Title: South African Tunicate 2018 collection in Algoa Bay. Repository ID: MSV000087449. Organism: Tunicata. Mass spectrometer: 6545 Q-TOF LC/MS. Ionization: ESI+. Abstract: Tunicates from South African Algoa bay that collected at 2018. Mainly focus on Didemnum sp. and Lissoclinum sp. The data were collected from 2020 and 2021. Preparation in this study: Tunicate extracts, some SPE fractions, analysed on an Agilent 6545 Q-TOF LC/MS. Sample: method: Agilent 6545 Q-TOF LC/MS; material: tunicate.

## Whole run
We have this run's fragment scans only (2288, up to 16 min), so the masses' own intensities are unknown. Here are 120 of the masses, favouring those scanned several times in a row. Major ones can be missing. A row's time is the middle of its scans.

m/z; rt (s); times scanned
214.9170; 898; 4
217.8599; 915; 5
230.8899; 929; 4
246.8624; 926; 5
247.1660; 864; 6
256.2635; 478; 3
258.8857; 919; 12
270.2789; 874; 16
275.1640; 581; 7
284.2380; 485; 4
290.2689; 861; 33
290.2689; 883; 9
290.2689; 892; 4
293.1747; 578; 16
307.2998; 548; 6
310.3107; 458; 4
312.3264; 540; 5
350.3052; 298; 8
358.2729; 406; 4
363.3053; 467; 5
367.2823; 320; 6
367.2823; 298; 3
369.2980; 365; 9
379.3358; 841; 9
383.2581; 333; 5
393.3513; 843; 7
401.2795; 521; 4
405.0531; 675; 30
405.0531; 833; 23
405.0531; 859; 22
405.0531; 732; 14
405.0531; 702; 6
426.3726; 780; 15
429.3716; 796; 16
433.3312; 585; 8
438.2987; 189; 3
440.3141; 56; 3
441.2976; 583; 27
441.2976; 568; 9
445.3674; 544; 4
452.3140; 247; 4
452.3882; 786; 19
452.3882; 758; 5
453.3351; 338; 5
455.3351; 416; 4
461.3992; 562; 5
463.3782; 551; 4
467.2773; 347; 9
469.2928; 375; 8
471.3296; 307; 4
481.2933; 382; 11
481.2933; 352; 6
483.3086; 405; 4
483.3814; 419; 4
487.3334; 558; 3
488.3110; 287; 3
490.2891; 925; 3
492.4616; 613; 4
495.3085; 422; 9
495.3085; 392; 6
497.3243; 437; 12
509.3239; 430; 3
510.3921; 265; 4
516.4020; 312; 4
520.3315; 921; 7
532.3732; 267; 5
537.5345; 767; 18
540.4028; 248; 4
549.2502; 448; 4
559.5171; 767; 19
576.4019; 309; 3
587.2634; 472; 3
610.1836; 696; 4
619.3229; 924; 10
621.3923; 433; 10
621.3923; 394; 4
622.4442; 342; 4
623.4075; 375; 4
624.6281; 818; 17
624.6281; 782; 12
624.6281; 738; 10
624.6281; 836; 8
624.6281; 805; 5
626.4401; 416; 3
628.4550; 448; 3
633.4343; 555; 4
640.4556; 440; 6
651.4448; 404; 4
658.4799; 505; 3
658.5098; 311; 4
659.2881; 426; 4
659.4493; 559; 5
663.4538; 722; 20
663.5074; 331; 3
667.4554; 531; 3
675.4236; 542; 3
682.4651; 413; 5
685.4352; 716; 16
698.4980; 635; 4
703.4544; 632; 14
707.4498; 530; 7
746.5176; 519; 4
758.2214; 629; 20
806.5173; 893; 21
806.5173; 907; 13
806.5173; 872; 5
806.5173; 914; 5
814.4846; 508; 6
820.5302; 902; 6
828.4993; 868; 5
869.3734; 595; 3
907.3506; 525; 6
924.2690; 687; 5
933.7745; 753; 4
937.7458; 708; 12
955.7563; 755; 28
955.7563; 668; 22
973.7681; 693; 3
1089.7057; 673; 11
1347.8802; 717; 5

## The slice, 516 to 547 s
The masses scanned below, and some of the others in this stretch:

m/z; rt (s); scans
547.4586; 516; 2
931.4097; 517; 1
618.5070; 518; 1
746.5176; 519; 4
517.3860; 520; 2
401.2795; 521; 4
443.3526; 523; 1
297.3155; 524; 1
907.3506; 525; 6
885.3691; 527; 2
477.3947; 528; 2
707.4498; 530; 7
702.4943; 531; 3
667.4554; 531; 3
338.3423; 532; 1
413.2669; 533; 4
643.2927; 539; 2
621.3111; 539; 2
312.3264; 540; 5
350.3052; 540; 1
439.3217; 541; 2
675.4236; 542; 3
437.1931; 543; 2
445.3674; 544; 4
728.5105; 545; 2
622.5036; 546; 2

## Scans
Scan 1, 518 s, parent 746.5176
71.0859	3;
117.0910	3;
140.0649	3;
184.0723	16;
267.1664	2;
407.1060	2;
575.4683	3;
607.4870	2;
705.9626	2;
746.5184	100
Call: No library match. Formula: undetermined. Fragments with one fitting formula: 117.0910 C6H13O2+, 71.0859 C5H11+.

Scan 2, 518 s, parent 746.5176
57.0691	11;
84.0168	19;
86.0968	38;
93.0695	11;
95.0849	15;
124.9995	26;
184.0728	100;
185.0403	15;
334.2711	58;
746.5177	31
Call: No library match. Formula: undetermined. Fragments with one fitting formula: 95.0849 C7H11+, 93.0695 C7H9+, 86.0968 C5H12N+, 57.0691 C4H9+.

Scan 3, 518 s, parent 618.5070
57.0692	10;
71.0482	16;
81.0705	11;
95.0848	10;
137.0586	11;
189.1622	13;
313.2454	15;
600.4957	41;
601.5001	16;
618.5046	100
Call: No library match. Formula: undetermined. Mass differences fit H2O to 600.4957. Fragments with one fitting formula: 95.0848 C7H11+, 81.0705 C6H9+, 57.0692 C4H9+.

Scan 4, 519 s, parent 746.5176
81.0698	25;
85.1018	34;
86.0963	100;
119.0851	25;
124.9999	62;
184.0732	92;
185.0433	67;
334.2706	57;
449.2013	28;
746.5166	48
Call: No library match. Formula: undetermined. Fragments with one fitting formula: 119.0851 C9H11+, 86.0963 C5H12N+, 85.1018 C6H13+, 81.0698 C6H9+.

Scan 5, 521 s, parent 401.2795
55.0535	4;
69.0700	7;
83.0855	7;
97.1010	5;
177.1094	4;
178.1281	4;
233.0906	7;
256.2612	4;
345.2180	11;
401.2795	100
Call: Tentative composition C24H37N2O3+.

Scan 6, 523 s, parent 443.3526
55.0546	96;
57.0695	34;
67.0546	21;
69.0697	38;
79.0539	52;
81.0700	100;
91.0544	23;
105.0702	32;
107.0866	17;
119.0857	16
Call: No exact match. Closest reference: Ergosterol peroxide, CC(C)C(C)C=CC(C)C1CCC2C1(C)CCC1C23C=CC2(CC(O)CCC12C)OO3 ([M+H]+ 429.3363), shifted by +14.0157 (+CH2). 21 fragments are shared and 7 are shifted. So [M+H]+ of C29H46O3. The formula is firmer than the structure.
Peak formulas, by exact mass: 55.0546 C4H7+ | 57.0695 C4H9+ | 67.0546 C5H7+ | 69.0697 C5H9+ | 79.0539 C6H7+ | 81.0700 C6H9+ | 91.0544 C7H7+ | 105.0702 C8H9+ | 119.0857 C9H11+

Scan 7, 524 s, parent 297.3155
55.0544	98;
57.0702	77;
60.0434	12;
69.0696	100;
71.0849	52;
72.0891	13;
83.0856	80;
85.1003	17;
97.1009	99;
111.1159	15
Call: Ion formula C20H41O+; adduct and structure open.
Peak formulas, by exact mass: 55.0544 C4H7+ | 57.0702 C4H9+ | 69.0696 C5H9+ | 71.0849 C5H11+ | 83.0856 C6H11+ | 85.1003 C6H13+ | 97.1009 C7H13+ | 111.1159 C8H15+ (C12H26O lost)

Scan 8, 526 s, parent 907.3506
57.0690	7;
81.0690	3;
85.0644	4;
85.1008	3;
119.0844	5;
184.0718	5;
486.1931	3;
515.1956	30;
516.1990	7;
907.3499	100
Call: [M+Na]+ of C53H58O8P2; best candidate, uncertain: CC(C)(c1ccccc1)c1ccc(OP2(=O)OCC3(CO2)COP(=O)(Oc2ccc(C(C)(C)c4ccccc4)cc2C(C)(C)c2ccccc2)OC3)c(C(C)(C)c2ccccc2)c1. Another ion of the same compound would help confirm this.
Peak formulas, by exact mass: 57.0690 C4H9+ | 81.0690 C6H9+ | 85.0644 C5H9O+ | 85.1008 C6H13+ | 907.3499 C53H58NaO8P2+ (precursor)

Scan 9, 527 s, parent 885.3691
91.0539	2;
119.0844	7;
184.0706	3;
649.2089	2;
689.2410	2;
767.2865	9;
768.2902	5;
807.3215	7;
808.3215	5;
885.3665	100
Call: Comes out with scan 8, and together they fit one molecule, C53H58O8P2, as [M+Na]+ there and [M+H]+ here. Going by this scan only: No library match. Formula: undetermined. Mass differences fit C6H6 to 807.3215. Fragments with one fitting formula: 91.0539 C7H7+. Commonly read as 91.0539 (benzyl or tropylium), though other structures fit.

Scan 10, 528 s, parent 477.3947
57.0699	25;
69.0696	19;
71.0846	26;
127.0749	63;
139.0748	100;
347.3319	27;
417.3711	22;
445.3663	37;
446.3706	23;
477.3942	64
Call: Ion formula C30H53O4+; adduct and structure open.
Peak formulas, by exact mass: 57.0699 C4H9+ | 69.0696 C5H9+ | 71.0846 C5H11+ | 127.0749 C7H11O2+ | 139.0748 C8H11O2+ | 347.3319 C24H43O+ (C6H10O3 lost) | 417.3711 C28H49O2+ (C2H4O2 lost) | 445.3663 C29H49O3+ (CH4O lost) | 477.3942 C30H53O4+ (precursor)

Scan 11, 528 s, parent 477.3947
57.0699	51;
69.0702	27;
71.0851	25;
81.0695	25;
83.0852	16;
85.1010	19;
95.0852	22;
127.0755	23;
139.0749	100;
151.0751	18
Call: Ion formula C30H53O4+; adduct and structure open.
Peak formulas, by exact mass: 57.0699 C4H9+ | 69.0702 C5H9+ | 71.0851 C5H11+ | 81.0695 C6H9+ | 83.0852 C6H11+ | 85.1010 C6H13+ | 95.0852 C7H11+ | 127.0755 C7H11O2+ | 139.0749 C8H11O2+ | 151.0751 C9H11O2+

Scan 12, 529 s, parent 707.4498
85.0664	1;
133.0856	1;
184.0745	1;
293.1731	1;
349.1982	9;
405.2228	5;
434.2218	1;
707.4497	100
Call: Ion C41H64NaO8+, likely [M+Na]+ of C41H64O8; structure open. Another ion of the same compound would help confirm this.
Peak formulas, by exact mass: 349.1982 C18H30NaO5+ | 405.2228 C21H34NaO6+ | 707.4497 C41H64NaO8+ (precursor)

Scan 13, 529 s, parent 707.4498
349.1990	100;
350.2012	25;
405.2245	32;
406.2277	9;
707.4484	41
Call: Tentative composition C41H64NaO8+. Another ion of the same compound would help confirm this.
Peak formulas, by exact mass: 405.2245 C21H34NaO6+ | 707.4484 C41H64NaO8+ (precursor)

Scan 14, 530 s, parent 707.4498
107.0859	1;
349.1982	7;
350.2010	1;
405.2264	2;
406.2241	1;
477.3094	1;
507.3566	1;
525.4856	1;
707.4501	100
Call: Ion C41H64NaO8+, likely [M+Na]+ of C41H64O8; structure open. Another ion of the same compound would help confirm this.
Peak formulas, by exact mass: 107.0859 C8H11+ | 349.1982 C18H30NaO5+ | 707.4501 C41H64NaO8+ (precursor)

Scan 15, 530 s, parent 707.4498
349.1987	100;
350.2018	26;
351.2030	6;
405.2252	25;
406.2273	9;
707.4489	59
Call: Tentative composition C41H64NaO8+. Another ion of the same compound would help confirm this.
Peak formulas, by exact mass: 349.1987 C18H30NaO5+ | 707.4489 C41H64NaO8+ (precursor)

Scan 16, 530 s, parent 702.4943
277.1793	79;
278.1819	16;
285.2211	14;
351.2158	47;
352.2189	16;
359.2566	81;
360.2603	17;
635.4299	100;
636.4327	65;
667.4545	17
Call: Elutes with scan 12, and together they fit one molecule, C41H64O8, as [M+Na]+ there and [M+NH4]+ here. The ion is then C41H68NO8+.
Peak formulas, by exact mass: 277.1793 C17H25O3+ | 285.2211 C20H29O+ | 351.2158 C20H31O5+ | 359.2566 C23H35O3+ | 635.4299 C40H59O6+ | 667.4545 C41H63O7+ (H2O + NH3 lost)

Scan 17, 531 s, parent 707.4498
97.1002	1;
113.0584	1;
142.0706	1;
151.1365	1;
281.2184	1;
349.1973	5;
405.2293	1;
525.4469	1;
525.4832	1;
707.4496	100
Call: Tentative composition C41H64NaO8+. Another ion of the same compound would help confirm this.

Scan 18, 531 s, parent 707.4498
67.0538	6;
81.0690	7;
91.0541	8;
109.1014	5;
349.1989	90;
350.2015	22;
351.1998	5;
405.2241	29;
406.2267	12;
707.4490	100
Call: Tentative composition C41H64NaO8+. Another ion of the same compound would help confirm this.
Peak formulas, by exact mass: 67.0538 C5H7+ | 81.0690 C6H9+ | 91.0541 C7H7+ | 109.1014 C8H13+ | 351.1998 C16H31O8+ | 405.2241 C21H34NaO6+ | 707.4490 C41H64NaO8+ (precursor)

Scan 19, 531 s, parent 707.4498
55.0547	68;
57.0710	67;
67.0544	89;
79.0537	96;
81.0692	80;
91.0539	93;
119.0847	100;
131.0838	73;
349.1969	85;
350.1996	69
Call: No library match. Ranked ion formulas (unconfirmed): C41H64NaO8+, score 0.12. Fragments with one fitting formula: 119.0847 C9H11+, 91.0539 C7H7+, 81.0692 C6H9+, 79.0537 C6H7+, 67.0544 C5H7+, 55.0547 C4H7+. Commonly read as 91.0539 (benzyl or tropylium), though other structures fit.

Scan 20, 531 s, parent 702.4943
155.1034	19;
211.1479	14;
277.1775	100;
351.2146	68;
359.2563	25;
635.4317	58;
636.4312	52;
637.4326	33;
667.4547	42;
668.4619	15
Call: Comes out with scan 12, and together they fit one molecule, C41H64O8, as [M+Na]+ there and [M+NH4]+ here. So this ion is probably C41H68NO8+.
Peak formulas, by exact mass: 211.1479 C16H19+ | 351.2146 C20H31O5+ | 359.2563 C23H35O3+ | 635.4317 C40H59O6+ | 637.4326 C39H59NO6+• | 667.4547 C41H63O7+ (H2O + NH3 lost) | 668.4619 C41H64O7+•

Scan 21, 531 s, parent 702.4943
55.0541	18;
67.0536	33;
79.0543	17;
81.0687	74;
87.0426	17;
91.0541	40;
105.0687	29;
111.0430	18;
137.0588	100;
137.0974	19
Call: Elutes with scan 12, and together they fit one molecule, C41H64O8, as [M+Na]+ there and [M+NH4]+ here. The ion is then C41H68NO8+.
Peak formulas, by exact mass: 55.0541 C4H7+ | 67.0536 C5H7+ | 79.0543 C6H7+ | 91.0541 C7H7+ | 111.0430 C6H7O2+ | 137.0588 C8H9O2+

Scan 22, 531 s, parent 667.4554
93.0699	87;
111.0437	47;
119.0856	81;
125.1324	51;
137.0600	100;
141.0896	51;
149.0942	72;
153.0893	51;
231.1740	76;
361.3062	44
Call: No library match. Formula: undetermined. Fragments with one fitting formula: 125.1324 C9H17+, 119.0856 C9H11+, 93.0699 C7H9+.

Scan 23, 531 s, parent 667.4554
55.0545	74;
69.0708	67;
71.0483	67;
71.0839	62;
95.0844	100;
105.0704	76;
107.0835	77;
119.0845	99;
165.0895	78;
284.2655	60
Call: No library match. Formula: undetermined. Fragments with one fitting formula: 105.0704 C8H9+, 55.0545 C4H7+.

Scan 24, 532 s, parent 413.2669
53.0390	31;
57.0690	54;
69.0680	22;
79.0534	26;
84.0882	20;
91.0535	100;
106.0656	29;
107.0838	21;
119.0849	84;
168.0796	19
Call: Tentative composition C24H38NaO4+.
Peak formulas, by exact mass: 53.0390 C4H5+ | 57.0690 C4H9+ | 79.0534 C6H7+ | 91.0535 C7H7+ | 119.0849 C9H11+

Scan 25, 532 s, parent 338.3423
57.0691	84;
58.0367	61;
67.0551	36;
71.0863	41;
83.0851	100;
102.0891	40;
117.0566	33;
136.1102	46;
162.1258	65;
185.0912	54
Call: Tentative composition C22H44NO+. Much of the strong signal is not assigned to this ion.

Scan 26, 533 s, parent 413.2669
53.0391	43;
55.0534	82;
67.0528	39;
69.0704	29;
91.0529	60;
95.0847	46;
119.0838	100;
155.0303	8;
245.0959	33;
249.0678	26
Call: Tentative composition C24H38NaO4+.
Peak formulas, by exact mass: 53.0391 C4H5+ | 55.0534 C4H7+ | 69.0704 C5H9+ | 95.0847 C7H11+

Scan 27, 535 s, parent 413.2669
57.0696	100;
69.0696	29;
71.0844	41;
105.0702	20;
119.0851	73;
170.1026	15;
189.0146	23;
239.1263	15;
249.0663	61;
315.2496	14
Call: Tentative composition C24H38NaO4+.
Peak formulas, by exact mass: 57.0696 C4H9+ | 69.0696 C5H9+ | 105.0702 C8H9+ | 119.0851 C9H11+ | 239.1263 C11H20NaO4+ (C13H18 lost)

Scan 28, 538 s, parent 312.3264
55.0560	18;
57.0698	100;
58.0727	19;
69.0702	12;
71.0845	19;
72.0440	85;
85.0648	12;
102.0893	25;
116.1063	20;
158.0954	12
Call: A weak lead: FA 18:0 amide of dimethylamine, C20H41NO, [M+H]+.
Peak formulas, by exact mass: 57.0698 C4H9+ | 69.0702 C5H9+ | 71.0845 C5H11+ | 72.0440 C3H6NO+ | 85.0648 C5H9O+ | 116.1063 C6H14NO+ (C14H28 lost)

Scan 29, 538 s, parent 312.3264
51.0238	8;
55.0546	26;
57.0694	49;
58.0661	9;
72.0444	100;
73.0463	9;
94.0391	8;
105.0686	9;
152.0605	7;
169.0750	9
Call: Tentative composition C20H42NO+.
Peak formulas, by exact mass: 51.0238 C4H3+ | 55.0546 C4H7+ | 57.0694 C4H9+ | 58.0661 C3H8N+ | 72.0444 C3H6NO+

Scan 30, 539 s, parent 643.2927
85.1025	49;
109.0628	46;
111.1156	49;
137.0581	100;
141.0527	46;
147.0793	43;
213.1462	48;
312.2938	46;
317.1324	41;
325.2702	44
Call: Ion C33H50NaO7P2+, likely [M+Na]+ of C33H50O7P2; structure open. Another ion of the same compound would help confirm this.
Peak formulas, by exact mass: 109.0628 C5H10NaO+ | 137.0581 C6H10NaO2+ | 141.0527 C5H10NaO3+ | 213.1462 C10H22NaO3+ | 317.1324 C25H17+ | 325.2702 C18H38NaO3+

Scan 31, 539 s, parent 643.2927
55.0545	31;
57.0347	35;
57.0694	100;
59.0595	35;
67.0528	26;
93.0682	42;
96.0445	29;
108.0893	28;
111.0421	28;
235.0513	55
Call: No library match. Formula: undetermined. Fragments with one fitting formula: 96.0445 C5H6NO+, 59.0595 C2H7N2+, 57.0694 C4H9+, 55.0545 C4H7+.

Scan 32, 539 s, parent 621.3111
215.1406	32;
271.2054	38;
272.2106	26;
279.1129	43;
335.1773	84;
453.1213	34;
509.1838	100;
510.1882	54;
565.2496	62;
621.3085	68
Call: Elutes with scan 30, and the two masses fit one molecule, C33H50O7P2, as [M+Na]+ there and [M+H]+ here. That would make the ion C33H51O7P2+.
Chance of each structure for C33H50O7P2 [M+H]+: CC(C)(C)c1ccc(OP2OCC3(CO2)COP(=O)(Oc2ccc(C(C)(C)C)cc2C(C)(C)C)OC3)c(C(C)(C)C)c1, p=10% | CC(C)(C)c1ccc(OP2(=O)CC3(CO2)COP(=O)(Oc2ccc(C(C)(C)C)cc2C(C)(C)C)OC3)c(C(C)(C)C)c1 (in silico), p=3% | something else, p=87%
Peak formulas, by exact mass: 271.2054 C19H27O+ | 453.1213 C21H27O7P2+ (C12H24 lost) | 509.1838 C25H35O7P2+ (C8H16 lost) | 565.2496 C29H43O7P2+ (C4H8 lost) | 621.3085 C33H51O7P2+ (precursor)

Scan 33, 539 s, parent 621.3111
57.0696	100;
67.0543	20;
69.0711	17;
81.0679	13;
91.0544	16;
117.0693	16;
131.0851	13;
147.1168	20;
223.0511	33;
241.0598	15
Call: Appears at about the same time as scan 30, and together they fit one molecule, C33H50O7P2, as [M+Na]+ there and [M+H]+ here. The ion is then C33H51O7P2+.
Chance of each structure for C33H50O7P2 [M+H]+: CC(C)(C)c1ccc(OP2OCC3(CO2)COP(=O)(Oc2ccc(C(C)(C)C)cc2C(C)(C)C)OC3)c(C(C)(C)C)c1, p=10% | CC(C)(C)c1ccc(OP2(=O)CC3(CO2)COP(=O)(Oc2ccc(C(C)(C)C)cc2C(C)(C)C)OC3)c(C(C)(C)C)c1 (in silico), p=3% | something else, p=87%
Peak formulas, by exact mass: 57.0696 C4H9+ | 67.0543 C5H7+ | 91.0544 C7H7+ | 117.0693 C9H9+ | 131.0851 C10H11+ | 147.1168 C11H15+ | 223.0511 C11H12O3P+

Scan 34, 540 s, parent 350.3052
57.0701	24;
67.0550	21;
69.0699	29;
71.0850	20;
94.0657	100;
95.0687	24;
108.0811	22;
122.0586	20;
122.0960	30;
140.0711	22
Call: Tentative composition C22H40NO2+. This spectrum alone may not be enough to confirm it.
Peak formulas, by exact mass: 57.0701 C4H9+ | 67.0550 C5H7+ | 69.0699 C5H9+ | 71.0850 C5H11+

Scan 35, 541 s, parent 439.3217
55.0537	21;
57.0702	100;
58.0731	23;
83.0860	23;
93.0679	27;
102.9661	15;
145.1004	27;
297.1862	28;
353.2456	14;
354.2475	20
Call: Tentative composition C29H43O3+.
Peak formulas, by exact mass: 55.0537 C4H7+ | 57.0702 C4H9+ | 83.0860 C6H11+ | 145.1004 C11H13+ | 297.1862 C20H25O2+ (C9H18O lost) | 353.2456 C24H33O2+ (C5H10O lost)

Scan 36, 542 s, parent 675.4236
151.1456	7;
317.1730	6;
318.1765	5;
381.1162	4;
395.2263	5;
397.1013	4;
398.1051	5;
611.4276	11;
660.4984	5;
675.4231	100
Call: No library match. Formula: undetermined.

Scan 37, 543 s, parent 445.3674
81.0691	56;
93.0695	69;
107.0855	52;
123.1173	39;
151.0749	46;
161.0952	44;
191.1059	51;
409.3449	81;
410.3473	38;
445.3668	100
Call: Ion formula C29H49O3+; adduct and structure open.
Peak formulas, by exact mass: 81.0691 C6H9+ | 93.0695 C7H9+ | 107.0855 C8H11+ | 123.1173 C9H15+ | 151.0749 C9H11O2+ | 161.0952 C11H13O+ | 191.1059 C12H15O2+ | 409.3449 C29H45O+ (2 H2O lost) | 445.3668 C29H49O3+ (precursor)

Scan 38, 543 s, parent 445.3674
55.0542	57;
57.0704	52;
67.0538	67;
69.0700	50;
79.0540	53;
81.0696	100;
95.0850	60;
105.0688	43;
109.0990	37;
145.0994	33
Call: Ion formula C29H49O3+; adduct and structure open.
Chance of each structure for C29H48O3 [M+H]+: Cc1c(C)c2c(c(C)c1O)CC(=O)C(C)(CCCC(C)CCCC(C)CCCC(C)C)O2, p=8% | Cc1c(C)c2c(c(C=O)c1O)CCC(C)(CCCC(C)CCCC(C)CCCC(C)C)O2, p=7% | Cc1cc2c(c(C)c1OC=O)CCC(C)(CCCC(C)CCCC(C)CCCC(C)C)O2, p=6% | Cc1c(OC=O)cc2c(c1C)OC(C)(CCCC(C)CCCC(C)CCCC(C)C)CC2, p=4% | Cc1c(O)c(C=O)c(C)c2c1CCC(C)(CCCC(C)CCCC(C)CCCC(C)C)O2, p=4% | something else, p=71%
Peak formulas, by exact mass: 55.0542 C4H7+ | 57.0704 C4H9+ | 67.0538 C5H7+ | 69.0700 C5H9+ | 79.0540 C6H7+ | 81.0696 C6H9+ | 95.0850 C7H11+

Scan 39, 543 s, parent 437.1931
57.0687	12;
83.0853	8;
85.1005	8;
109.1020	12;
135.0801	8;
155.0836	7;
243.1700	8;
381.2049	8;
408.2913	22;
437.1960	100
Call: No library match. Formula: undetermined. Fragments with one fitting formula: 109.1020 C8H13+, 85.1005 C6H13+, 83.0853 C6H11+.

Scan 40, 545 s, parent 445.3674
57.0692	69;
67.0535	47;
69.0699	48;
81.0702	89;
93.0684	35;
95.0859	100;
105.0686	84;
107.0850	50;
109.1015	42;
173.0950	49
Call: Ion formula C29H49O3+; adduct and structure open. Class: Steroids and steroid derivatives.
Peak formulas, by exact mass: 57.0692 C4H9+ | 67.0535 C5H7+ | 69.0699 C5H9+ | 81.0702 C6H9+ | 95.0859 C7H11+ | 107.0850 C8H11+ | 109.1015 C8H13+ | 173.0950 C12H13O+

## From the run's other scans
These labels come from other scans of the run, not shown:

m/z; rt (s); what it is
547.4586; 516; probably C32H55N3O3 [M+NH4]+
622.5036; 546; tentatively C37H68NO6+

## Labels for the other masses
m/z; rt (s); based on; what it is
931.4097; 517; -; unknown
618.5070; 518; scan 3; unknown
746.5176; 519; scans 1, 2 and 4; unknown
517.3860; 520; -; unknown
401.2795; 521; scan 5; tentatively C24H37N2O3+
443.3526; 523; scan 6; probably C29H46O3 [M+H]+
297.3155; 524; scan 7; C20H41O+
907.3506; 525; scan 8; tentatively CC(C)(c1ccccc1)c1ccc(OP2(=O)OCC3(CO2)COP(=O)(Oc2ccc(C(C)(C)c4ccccc4)cc2C(C)(C)c2ccccc2)OC3)c(C(C)(C)c2ccccc2)c1, C53H58O8P2 [M+Na]+, usually a lab contaminant
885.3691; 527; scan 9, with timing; probably [M+H]+ of the molecule that gives 907.3506 (C53H58O8P2), usually a lab contaminant
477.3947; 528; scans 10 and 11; C30H53O4+
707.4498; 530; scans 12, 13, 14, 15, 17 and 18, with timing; probably [M+Na]+ of the molecule that gives 702.4943 (C41H64O8)
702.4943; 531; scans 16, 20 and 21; probably C41H64O8 [M+NH4]+
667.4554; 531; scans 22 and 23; unknown
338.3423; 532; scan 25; tentatively C22H44NO+ (the spectrum may be mixed)
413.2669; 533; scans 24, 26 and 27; tentatively C24H38NaO4+
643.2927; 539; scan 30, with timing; probably [M+Na]+ of the molecule that gives 621.3111 (C33H50O7P2)
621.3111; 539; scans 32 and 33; probably C33H50O7P2 [M+H]+
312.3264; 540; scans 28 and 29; tentatively FA 18:0 amide of dimethylamine, C20H41NO [M+H]+
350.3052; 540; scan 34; tentatively C22H40NO2+
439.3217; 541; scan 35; tentatively C29H43O3+
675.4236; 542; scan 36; unknown
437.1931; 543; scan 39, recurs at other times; unknown (perhaps background, or a peak's tail)
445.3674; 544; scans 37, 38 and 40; C29H49O3+
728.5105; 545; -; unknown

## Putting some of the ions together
- At 525 s, 2 masses probably come from one molecule, tentatively CC(C)(c1ccccc1)c1ccc(OP2(=O)OCC3(CO2)COP(=O)(Oc2ccc(C(C)(C)c4ccccc4)cc2C(C)(C)c2ccccc2)OC3)c(C(C)(C)c2ccccc2)c1 (C53H58O8P2), usually a lab contaminant: 907.3506 [M+Na]+ and 885.3691 [M+H]+.
- At 531 s, 2 masses probably come from one molecule, C41H64O8: 702.4943 [M+NH4]+ and 707.4498 [M+Na]+.
- At 539 s, 2 masses probably come from one molecule, C33H50O7P2: 621.3111 [M+H]+ and 643.2927 [M+Na]+.